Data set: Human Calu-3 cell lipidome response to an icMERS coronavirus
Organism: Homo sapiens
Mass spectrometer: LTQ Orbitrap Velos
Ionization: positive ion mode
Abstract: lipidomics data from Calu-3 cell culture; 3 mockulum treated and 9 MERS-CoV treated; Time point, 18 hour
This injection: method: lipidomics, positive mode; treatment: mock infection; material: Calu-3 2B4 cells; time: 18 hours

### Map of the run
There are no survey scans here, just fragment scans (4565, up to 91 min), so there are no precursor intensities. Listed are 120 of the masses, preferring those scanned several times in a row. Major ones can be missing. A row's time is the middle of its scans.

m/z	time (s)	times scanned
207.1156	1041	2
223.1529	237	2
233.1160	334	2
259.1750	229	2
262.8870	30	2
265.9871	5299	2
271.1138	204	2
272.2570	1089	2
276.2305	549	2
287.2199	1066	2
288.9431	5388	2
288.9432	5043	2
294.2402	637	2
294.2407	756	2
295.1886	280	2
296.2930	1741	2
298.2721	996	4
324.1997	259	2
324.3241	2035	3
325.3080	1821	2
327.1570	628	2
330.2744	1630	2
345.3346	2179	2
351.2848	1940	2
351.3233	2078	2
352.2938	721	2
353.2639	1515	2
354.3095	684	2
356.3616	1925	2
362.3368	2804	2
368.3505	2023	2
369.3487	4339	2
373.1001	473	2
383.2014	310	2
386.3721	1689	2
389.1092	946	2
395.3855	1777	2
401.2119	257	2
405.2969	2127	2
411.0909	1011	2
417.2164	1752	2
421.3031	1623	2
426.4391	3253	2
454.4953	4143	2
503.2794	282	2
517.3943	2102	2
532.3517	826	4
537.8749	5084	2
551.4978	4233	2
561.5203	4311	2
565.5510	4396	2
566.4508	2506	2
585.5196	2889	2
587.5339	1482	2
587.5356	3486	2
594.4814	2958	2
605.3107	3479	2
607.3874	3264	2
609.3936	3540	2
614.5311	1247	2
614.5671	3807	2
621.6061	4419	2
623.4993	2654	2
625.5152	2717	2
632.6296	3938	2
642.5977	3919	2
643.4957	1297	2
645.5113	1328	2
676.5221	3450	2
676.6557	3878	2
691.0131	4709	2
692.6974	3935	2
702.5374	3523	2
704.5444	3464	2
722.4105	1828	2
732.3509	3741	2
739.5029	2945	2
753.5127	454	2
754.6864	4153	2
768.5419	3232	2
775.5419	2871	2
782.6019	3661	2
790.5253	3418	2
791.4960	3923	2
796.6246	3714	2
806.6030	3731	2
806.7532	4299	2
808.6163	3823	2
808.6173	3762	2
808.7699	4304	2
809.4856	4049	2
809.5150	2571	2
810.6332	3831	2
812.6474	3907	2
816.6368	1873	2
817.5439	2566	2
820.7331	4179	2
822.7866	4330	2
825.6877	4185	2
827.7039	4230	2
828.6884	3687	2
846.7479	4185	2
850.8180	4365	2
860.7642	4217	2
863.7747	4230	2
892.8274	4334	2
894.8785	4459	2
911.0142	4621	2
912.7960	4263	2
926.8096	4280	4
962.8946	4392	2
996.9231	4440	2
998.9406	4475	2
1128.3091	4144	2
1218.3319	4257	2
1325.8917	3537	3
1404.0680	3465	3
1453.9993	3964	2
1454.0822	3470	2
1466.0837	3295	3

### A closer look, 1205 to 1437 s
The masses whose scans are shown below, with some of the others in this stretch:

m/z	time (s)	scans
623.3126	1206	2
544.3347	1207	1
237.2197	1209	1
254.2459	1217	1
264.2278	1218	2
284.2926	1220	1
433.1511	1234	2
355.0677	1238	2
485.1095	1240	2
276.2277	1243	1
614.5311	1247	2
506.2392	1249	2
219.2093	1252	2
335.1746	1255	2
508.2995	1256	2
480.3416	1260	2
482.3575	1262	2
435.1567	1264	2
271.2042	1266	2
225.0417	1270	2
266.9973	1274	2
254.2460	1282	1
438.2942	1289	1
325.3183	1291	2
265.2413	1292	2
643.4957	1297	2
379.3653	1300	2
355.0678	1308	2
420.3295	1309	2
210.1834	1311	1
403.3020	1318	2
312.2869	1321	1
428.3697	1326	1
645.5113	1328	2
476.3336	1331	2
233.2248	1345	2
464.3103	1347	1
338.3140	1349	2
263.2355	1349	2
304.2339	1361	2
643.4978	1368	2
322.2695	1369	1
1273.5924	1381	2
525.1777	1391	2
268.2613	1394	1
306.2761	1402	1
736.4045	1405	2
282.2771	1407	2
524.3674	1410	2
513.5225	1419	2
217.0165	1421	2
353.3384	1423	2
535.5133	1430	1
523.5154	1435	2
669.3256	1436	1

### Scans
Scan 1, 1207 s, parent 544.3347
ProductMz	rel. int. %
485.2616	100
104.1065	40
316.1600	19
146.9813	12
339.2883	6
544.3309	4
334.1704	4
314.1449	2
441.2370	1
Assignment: C26H52NO7P, [M+Na]+: LPC 18:1 or an isomer (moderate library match).
Annotated peaks: 104.1065: C5H14NO+ | 146.9813: C2H5NaO4P+ | 339.2883: C21H39O3+ | 441.2370: C21H39NaO6P+ | 485.2616: C23H43NaO7P+ loss of C3H9N | 544.3309: C26H52NNaO7P+ (precursor)

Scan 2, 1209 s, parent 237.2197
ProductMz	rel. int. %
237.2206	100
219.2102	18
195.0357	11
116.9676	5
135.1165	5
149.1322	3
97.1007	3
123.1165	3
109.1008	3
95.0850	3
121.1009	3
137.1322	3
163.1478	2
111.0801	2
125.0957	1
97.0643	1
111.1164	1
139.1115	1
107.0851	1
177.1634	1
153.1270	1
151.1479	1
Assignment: Composition C16H29O+; not identified further. Estimated probability 0.99.
Annotated peaks: 95.0850: C7H11+ | 97.0643: C6H9O+ | 97.1007: C7H13+ | 107.0851: C8H11+ | 109.1008: C8H13+ | 111.0801: C7H11O+ | 111.1164: C8H15+ | 121.1009: C9H13+ | 123.1165: C9H15+ | 125.0957: C8H13O+ | 135.1165: C10H15+ | 137.1322: C10H17+ | 139.1115: C9H15O+ loss of C7H14 | 149.1322: C11H17+ loss of C5H12O | 151.1479: C11H19+ loss of C5H10O | 153.1270: C10H17O+ loss of C6H12 | 163.1478: C12H19+ loss of C4H10O | 177.1634: C13H21+ loss of C3H8O | 219.2102: C16H27+ loss of H2O | 237.2206: C16H29O+ (precursor)

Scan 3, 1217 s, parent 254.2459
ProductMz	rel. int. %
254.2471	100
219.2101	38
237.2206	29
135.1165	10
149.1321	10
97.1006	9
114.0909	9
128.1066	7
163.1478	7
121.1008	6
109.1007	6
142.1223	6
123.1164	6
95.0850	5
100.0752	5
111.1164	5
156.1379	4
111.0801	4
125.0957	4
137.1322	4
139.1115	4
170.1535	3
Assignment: C16H32NO+; most likely C16H31NO as [M+H]+. No structure assigned. Estimated probability 0.91.
Annotated peaks: 95.0850: C7H11+ | 97.1006: C7H13+ | 100.0752: C5H10NO+ | 109.1007: C8H13+ | 111.0801: C7H11O+ | 111.1164: C8H15+ | 114.0909: C6H12NO+ | 121.1008: C9H13+ | 123.1164: C9H15+ | 125.0957: C8H13O+ | 128.1066: C7H14NO+ | 135.1165: C10H15+ | 137.1322: C10H17+ | 139.1115: C9H15O+ | 142.1223: C8H16NO+ | 156.1379: C9H18NO+ loss of C7H14 | 170.1535: C10H20NO+ loss of C6H12 | 219.2101: C16H27+ loss of H2O + NH3 | 237.2206: C16H29O+ loss of NH3 | 254.2471: C16H32NO+ (precursor)

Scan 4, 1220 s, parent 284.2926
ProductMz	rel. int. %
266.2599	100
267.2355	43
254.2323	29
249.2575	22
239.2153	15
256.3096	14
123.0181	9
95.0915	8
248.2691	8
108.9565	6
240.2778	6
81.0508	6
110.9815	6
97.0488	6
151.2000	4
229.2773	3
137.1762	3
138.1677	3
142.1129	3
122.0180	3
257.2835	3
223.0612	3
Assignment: Composition C18H38NO+; not identified further. Estimated probability 0.92.
Annotated peaks: 249.2575: C18H33+ loss of H2O + NH3

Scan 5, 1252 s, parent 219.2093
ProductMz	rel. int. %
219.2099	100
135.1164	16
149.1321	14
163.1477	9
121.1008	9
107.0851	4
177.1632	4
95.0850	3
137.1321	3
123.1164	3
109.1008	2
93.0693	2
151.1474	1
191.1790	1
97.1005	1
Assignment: Composition C16H27+; not identified further. Estimated probability 1.00.
Annotated peaks: 93.0693: C7H9+ | 95.0850: C7H11+ | 97.1005: C7H13+ | 107.0851: C8H11+ | 109.1008: C8H13+ | 121.1008: C9H13+ loss of C7H14 | 123.1164: C9H15+ loss of C7H12 | 135.1164: C10H15+ loss of C6H12 | 137.1321: C10H17+ loss of C6H10 | 149.1321: C11H17+ loss of C5H10 | 151.1474: C11H19+ loss of C5H8 | 163.1477: C12H19+ loss of C4H8 | 177.1632: C13H21+ loss of C3H6 | 191.1790: C14H23+ loss of C2H4 | 219.2099: C16H27+ (precursor)

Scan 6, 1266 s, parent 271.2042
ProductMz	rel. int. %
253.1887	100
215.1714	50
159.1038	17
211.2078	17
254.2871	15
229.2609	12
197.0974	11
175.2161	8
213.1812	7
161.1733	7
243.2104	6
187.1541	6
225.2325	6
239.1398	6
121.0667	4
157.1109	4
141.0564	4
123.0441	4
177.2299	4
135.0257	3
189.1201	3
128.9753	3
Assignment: Composition C19H27O+; not identified further. A better scan would help confirm this. Some main peaks are unassigned, so the spectrum may be mixed.

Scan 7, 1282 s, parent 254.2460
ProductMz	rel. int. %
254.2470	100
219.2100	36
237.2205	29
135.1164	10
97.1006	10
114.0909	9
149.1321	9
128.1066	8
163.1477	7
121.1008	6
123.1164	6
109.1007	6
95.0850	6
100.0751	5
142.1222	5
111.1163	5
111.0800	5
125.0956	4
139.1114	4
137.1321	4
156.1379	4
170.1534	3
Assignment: C16H32NO+; most likely C16H31NO as [M+H]+. No structure assigned. Estimated probability 0.91. Likely class: Fatty Acyls.
Annotated peaks: 95.0850: C7H11+ | 97.1006: C7H13+ | 100.0751: C5H10NO+ | 109.1007: C8H13+ | 111.0800: C7H11O+ | 111.1163: C8H15+ | 114.0909: C6H12NO+ | 121.1008: C9H13+ | 123.1164: C9H15+ | 125.0956: C8H13O+ | 128.1066: C7H14NO+ | 135.1164: C10H15+ | 137.1321: C10H17+ | 139.1114: C9H15O+ | 142.1222: C8H16NO+ | 156.1379: C9H18NO+ loss of C7H14 | 170.1534: C10H20NO+ loss of C6H12 | 219.2100: C16H27+ loss of H2O + NH3 | 237.2205: C16H29O+ loss of NH3 | 254.2470: C16H32NO+ (precursor)

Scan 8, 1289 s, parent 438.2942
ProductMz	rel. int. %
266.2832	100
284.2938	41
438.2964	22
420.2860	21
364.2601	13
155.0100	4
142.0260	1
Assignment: Lipid LPE O-16:1 (C21H44NO6P, [M+H]+), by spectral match.
Annotated peaks: 142.0260: C2H9NO4P+ | 155.0100: C3H8O5P+ | 266.2832: C18H36N+ | 284.2938: C18H38NO+ | 364.2601: C18H39NO4P+ loss of C3H6O2 | 420.2860: C21H43NO5P+ loss of H2O | 438.2964: C21H45NO6P+ (precursor)

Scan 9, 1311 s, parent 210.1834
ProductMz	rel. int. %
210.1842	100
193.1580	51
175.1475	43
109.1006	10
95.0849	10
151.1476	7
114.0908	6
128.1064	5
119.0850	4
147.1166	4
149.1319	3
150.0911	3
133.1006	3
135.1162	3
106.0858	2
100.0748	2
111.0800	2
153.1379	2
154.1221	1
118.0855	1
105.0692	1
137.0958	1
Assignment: Composition C13H24NO+; not identified further. Estimated probability 0.99.
Annotated peaks: 95.0849: C7H11+ | 100.0748: C5H10NO+ | 109.1006: C8H13+ | 111.0800: C7H11O+ loss of C6H13N | 114.0908: C6H12NO+ loss of C7H12 | 128.1064: C7H14NO+ loss of C6H10 | 133.1006: C10H13+ | 135.1162: C10H15+ loss of C3H9NO | 147.1166: C11H15+ | 149.1319: C11H17+ loss of C2H7NO | 151.1476: C11H19+ loss of C2H5NO | 175.1475: C13H19+ loss of H2O + NH3 | 193.1580: C13H21O+ loss of NH3 | 210.1842: C13H24NO+ (precursor)

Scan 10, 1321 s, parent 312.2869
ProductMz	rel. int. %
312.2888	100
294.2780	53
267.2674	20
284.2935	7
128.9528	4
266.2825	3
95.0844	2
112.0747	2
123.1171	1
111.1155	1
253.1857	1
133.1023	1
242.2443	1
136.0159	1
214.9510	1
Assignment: Composition C19H38NO2+; not identified further. Estimated probability 0.95.
Annotated peaks: 266.2825: C18H36N+ loss of CH2O2 | 267.2674: C18H35O+ loss of CH3NO | 284.2935: C18H38NO+ loss of CO | 294.2780: C19H36NO+ loss of H2O | 312.2888: C19H38NO2+ (precursor)
Possible structures for C19H37NO2 [M+H]+ (probability): CCCCCCCCCCCCCC=CC(O)C(C)NC=O (in silico) 7% | N-(3-oxopropyl)hexadecanamide, CCCCCCCCCCCCCCCC(=O)NCCC=O 4% | not listed 89%

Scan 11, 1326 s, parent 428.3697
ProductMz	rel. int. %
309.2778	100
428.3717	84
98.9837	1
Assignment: Best ion formula, uncertain: C25H50NO4+. Estimated probability 0.88.
Annotated peaks: 309.2778: C20H37O2+ | 428.3717: C25H50NO4+ (precursor)

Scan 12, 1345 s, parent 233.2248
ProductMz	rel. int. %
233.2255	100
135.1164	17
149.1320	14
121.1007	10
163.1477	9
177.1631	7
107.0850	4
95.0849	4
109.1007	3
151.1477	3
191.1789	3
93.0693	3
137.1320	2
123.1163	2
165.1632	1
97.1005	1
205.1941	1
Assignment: Composition C17H29+; not identified further. Estimated probability 1.00.
Annotated peaks: 93.0693: C7H9+ | 95.0849: C7H11+ | 97.1005: C7H13+ | 107.0850: C8H11+ | 109.1007: C8H13+ | 121.1007: C9H13+ | 123.1163: C9H15+ | 135.1164: C10H15+ loss of C7H14 | 137.1320: C10H17+ loss of C7H12 | 149.1320: C11H17+ loss of C6H12 | 151.1477: C11H19+ loss of C6H10 | 163.1477: C12H19+ loss of C5H10 | 165.1632: C12H21+ loss of C5H8 | 177.1631: C13H21+ loss of C4H8 | 191.1789: C14H23+ loss of C3H6 | 205.1941: C15H25+ loss of C2H4 | 233.2255: C17H29+ (precursor)

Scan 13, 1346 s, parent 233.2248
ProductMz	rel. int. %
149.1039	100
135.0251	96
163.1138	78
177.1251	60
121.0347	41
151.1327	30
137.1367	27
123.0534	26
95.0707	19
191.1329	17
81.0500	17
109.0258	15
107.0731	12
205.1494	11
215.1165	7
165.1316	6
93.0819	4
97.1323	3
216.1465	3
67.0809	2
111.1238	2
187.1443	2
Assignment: Composition C17H29+; not identified further. A better scan would help confirm this. Some main peaks are unassigned, so the spectrum may be mixed.

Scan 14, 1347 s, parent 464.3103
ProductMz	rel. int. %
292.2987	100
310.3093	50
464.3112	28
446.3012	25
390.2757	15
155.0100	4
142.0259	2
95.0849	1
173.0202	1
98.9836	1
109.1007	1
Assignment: Lipid LPE O-18:2 (C23H46NO6P, [M+H]+); chains and positions are not fixed. Estimated probability 0.95.
Annotated peaks: 292.2987: C20H38N+ | 310.3093: C20H40NO+ | 390.2757: C20H41NO4P+ loss of C3H6O2 | 446.3012: C23H45NO5P+ loss of H2O | 464.3112: C23H47NO6P+ (precursor)

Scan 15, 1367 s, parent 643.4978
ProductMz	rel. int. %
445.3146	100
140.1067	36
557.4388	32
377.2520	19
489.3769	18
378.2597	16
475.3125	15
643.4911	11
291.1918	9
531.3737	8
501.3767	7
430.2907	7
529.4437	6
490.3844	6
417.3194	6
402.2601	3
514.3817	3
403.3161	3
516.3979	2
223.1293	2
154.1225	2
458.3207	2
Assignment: By mass alone: 140.1067 C8H14NO+. Candidate ion formulas, none certain: C34H67N4O7+, score 0.09. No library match.

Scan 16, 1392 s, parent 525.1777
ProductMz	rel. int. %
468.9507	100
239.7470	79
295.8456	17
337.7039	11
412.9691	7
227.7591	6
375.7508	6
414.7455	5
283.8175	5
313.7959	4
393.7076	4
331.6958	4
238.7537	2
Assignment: Best ion formula, uncertain: C25H35O8P2+. A better scan would help confirm this.

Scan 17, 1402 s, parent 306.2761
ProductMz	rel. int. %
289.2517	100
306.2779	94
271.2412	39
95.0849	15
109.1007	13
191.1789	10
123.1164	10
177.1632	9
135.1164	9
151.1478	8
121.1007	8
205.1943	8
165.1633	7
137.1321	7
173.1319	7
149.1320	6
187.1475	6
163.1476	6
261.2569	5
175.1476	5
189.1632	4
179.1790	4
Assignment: Composition C20H36NO+; not identified further. Estimated probability 1.00.
Annotated peaks: 95.0849: C7H11+ | 109.1007: C8H13+ | 121.1007: C9H13+ | 123.1164: C9H15+ | 135.1164: C10H15+ | 137.1321: C10H17+ | 149.1320: C11H17+ | 151.1478: C11H19+ | 163.1476: C12H19+ | 165.1633: C12H21+ | 175.1476: C13H19+ | 177.1632: C13H21+ | 179.1790: C13H23+ | 189.1632: C14H21+ | 191.1789: C14H23+ | 205.1943: C15H25+ | 261.2569: C19H33+ loss of CH3NO | 271.2412: C20H31+ loss of H2O + NH3 | 289.2517: C20H33O+ loss of NH3 | 306.2779: C20H36NO+ (precursor)

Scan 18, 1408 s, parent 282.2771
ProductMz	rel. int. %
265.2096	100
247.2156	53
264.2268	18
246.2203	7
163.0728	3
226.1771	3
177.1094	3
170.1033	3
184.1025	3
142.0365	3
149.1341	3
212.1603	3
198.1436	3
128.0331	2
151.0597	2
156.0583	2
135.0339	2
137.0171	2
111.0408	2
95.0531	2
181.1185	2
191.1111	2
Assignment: Best ion formula, uncertain: C18H36NO+. Some main peaks are unassigned, so the spectrum may be mixed.

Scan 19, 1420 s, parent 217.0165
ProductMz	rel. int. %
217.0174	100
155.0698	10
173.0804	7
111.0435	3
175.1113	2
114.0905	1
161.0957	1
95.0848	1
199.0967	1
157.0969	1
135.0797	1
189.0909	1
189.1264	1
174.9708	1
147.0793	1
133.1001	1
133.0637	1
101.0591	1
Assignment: Formula: undetermined. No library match.

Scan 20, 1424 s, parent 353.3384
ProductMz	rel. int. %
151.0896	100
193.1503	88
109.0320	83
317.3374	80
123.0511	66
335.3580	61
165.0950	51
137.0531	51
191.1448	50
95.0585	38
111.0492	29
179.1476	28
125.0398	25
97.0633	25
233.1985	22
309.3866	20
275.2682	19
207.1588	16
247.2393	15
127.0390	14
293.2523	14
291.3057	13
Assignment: Composition C23H45O2+; not identified further. A better scan would help confirm this. Some main peaks are unassigned, so the spectrum may be mixed.

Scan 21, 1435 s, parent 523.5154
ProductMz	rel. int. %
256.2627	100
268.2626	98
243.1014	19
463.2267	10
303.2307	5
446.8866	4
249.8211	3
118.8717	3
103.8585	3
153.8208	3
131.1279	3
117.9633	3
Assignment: Tentatively N-[(hexadecanoylamino)methyl]hexadecanamide, CCCCCCCCCCCCCCCC(=O)NCNC(=O)CCCCCCCCCCCCCCC or a related isomer (C33H66N2O2, [M+H]+). A better scan would help confirm this. Estimated probability 0.54.
Annotated peaks: 256.2627: C16H34NO+ | 268.2626: C17H34NO+

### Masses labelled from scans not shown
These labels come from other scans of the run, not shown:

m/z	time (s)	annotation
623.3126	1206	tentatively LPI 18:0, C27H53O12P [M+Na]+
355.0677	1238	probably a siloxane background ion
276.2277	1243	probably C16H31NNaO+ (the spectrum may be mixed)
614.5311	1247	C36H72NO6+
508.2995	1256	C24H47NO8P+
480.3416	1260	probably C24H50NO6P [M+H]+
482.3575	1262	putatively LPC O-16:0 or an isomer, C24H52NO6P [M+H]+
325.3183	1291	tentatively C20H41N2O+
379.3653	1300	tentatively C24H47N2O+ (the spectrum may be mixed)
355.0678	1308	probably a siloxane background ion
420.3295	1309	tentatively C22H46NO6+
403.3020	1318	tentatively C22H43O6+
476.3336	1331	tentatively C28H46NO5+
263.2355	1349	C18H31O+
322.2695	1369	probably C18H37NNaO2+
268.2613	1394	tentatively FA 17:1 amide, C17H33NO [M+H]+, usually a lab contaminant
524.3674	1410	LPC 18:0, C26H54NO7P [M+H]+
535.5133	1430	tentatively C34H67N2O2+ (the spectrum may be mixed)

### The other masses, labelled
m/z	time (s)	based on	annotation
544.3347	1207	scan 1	tentatively LPC 18:1 or an isomer, C26H52NO7P [M+Na]+
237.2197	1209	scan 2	C16H29O+
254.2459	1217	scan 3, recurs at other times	probably C16H31NO [M+H]+ (perhaps background, or a peak's tail)
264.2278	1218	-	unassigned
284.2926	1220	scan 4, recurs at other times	C18H38NO+ (perhaps background, or a peak's tail)
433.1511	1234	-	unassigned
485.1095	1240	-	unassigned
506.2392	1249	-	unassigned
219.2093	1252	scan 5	C16H27+
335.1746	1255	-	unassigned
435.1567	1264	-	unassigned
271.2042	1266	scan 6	probably C19H27O+ (the spectrum may be mixed)
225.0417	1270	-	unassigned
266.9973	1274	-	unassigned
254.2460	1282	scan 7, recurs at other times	probably C16H31NO [M+H]+ (perhaps background, or a peak's tail)
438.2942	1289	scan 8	putatively LPE O-16:1, C21H44NO6P [M+H]+
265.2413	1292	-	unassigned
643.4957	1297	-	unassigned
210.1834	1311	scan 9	C13H24NO+
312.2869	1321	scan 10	C19H38NO2+
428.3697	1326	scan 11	tentatively C25H50NO4+
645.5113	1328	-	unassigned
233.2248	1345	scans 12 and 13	C17H29+
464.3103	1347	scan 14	LPE O-18:2, C23H46NO6P [M+H]+
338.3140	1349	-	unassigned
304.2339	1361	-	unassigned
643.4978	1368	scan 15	unassigned
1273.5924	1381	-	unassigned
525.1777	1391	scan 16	tentatively C25H35O8P2+
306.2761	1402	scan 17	C20H36NO+
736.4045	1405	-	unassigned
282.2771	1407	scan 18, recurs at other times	tentatively C18H36NO+ (the spectrum may be mixed) (perhaps background, or a peak's tail)
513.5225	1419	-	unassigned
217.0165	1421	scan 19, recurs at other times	unassigned (perhaps background, or a peak's tail)
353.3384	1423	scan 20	probably C23H45O2+ (the spectrum may be mixed)
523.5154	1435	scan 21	tentatively N-[(hexadecanoylamino)methyl]hexadecanamide or an isomer, C33H66N2O2 [M+H]+, usually a lab contaminant
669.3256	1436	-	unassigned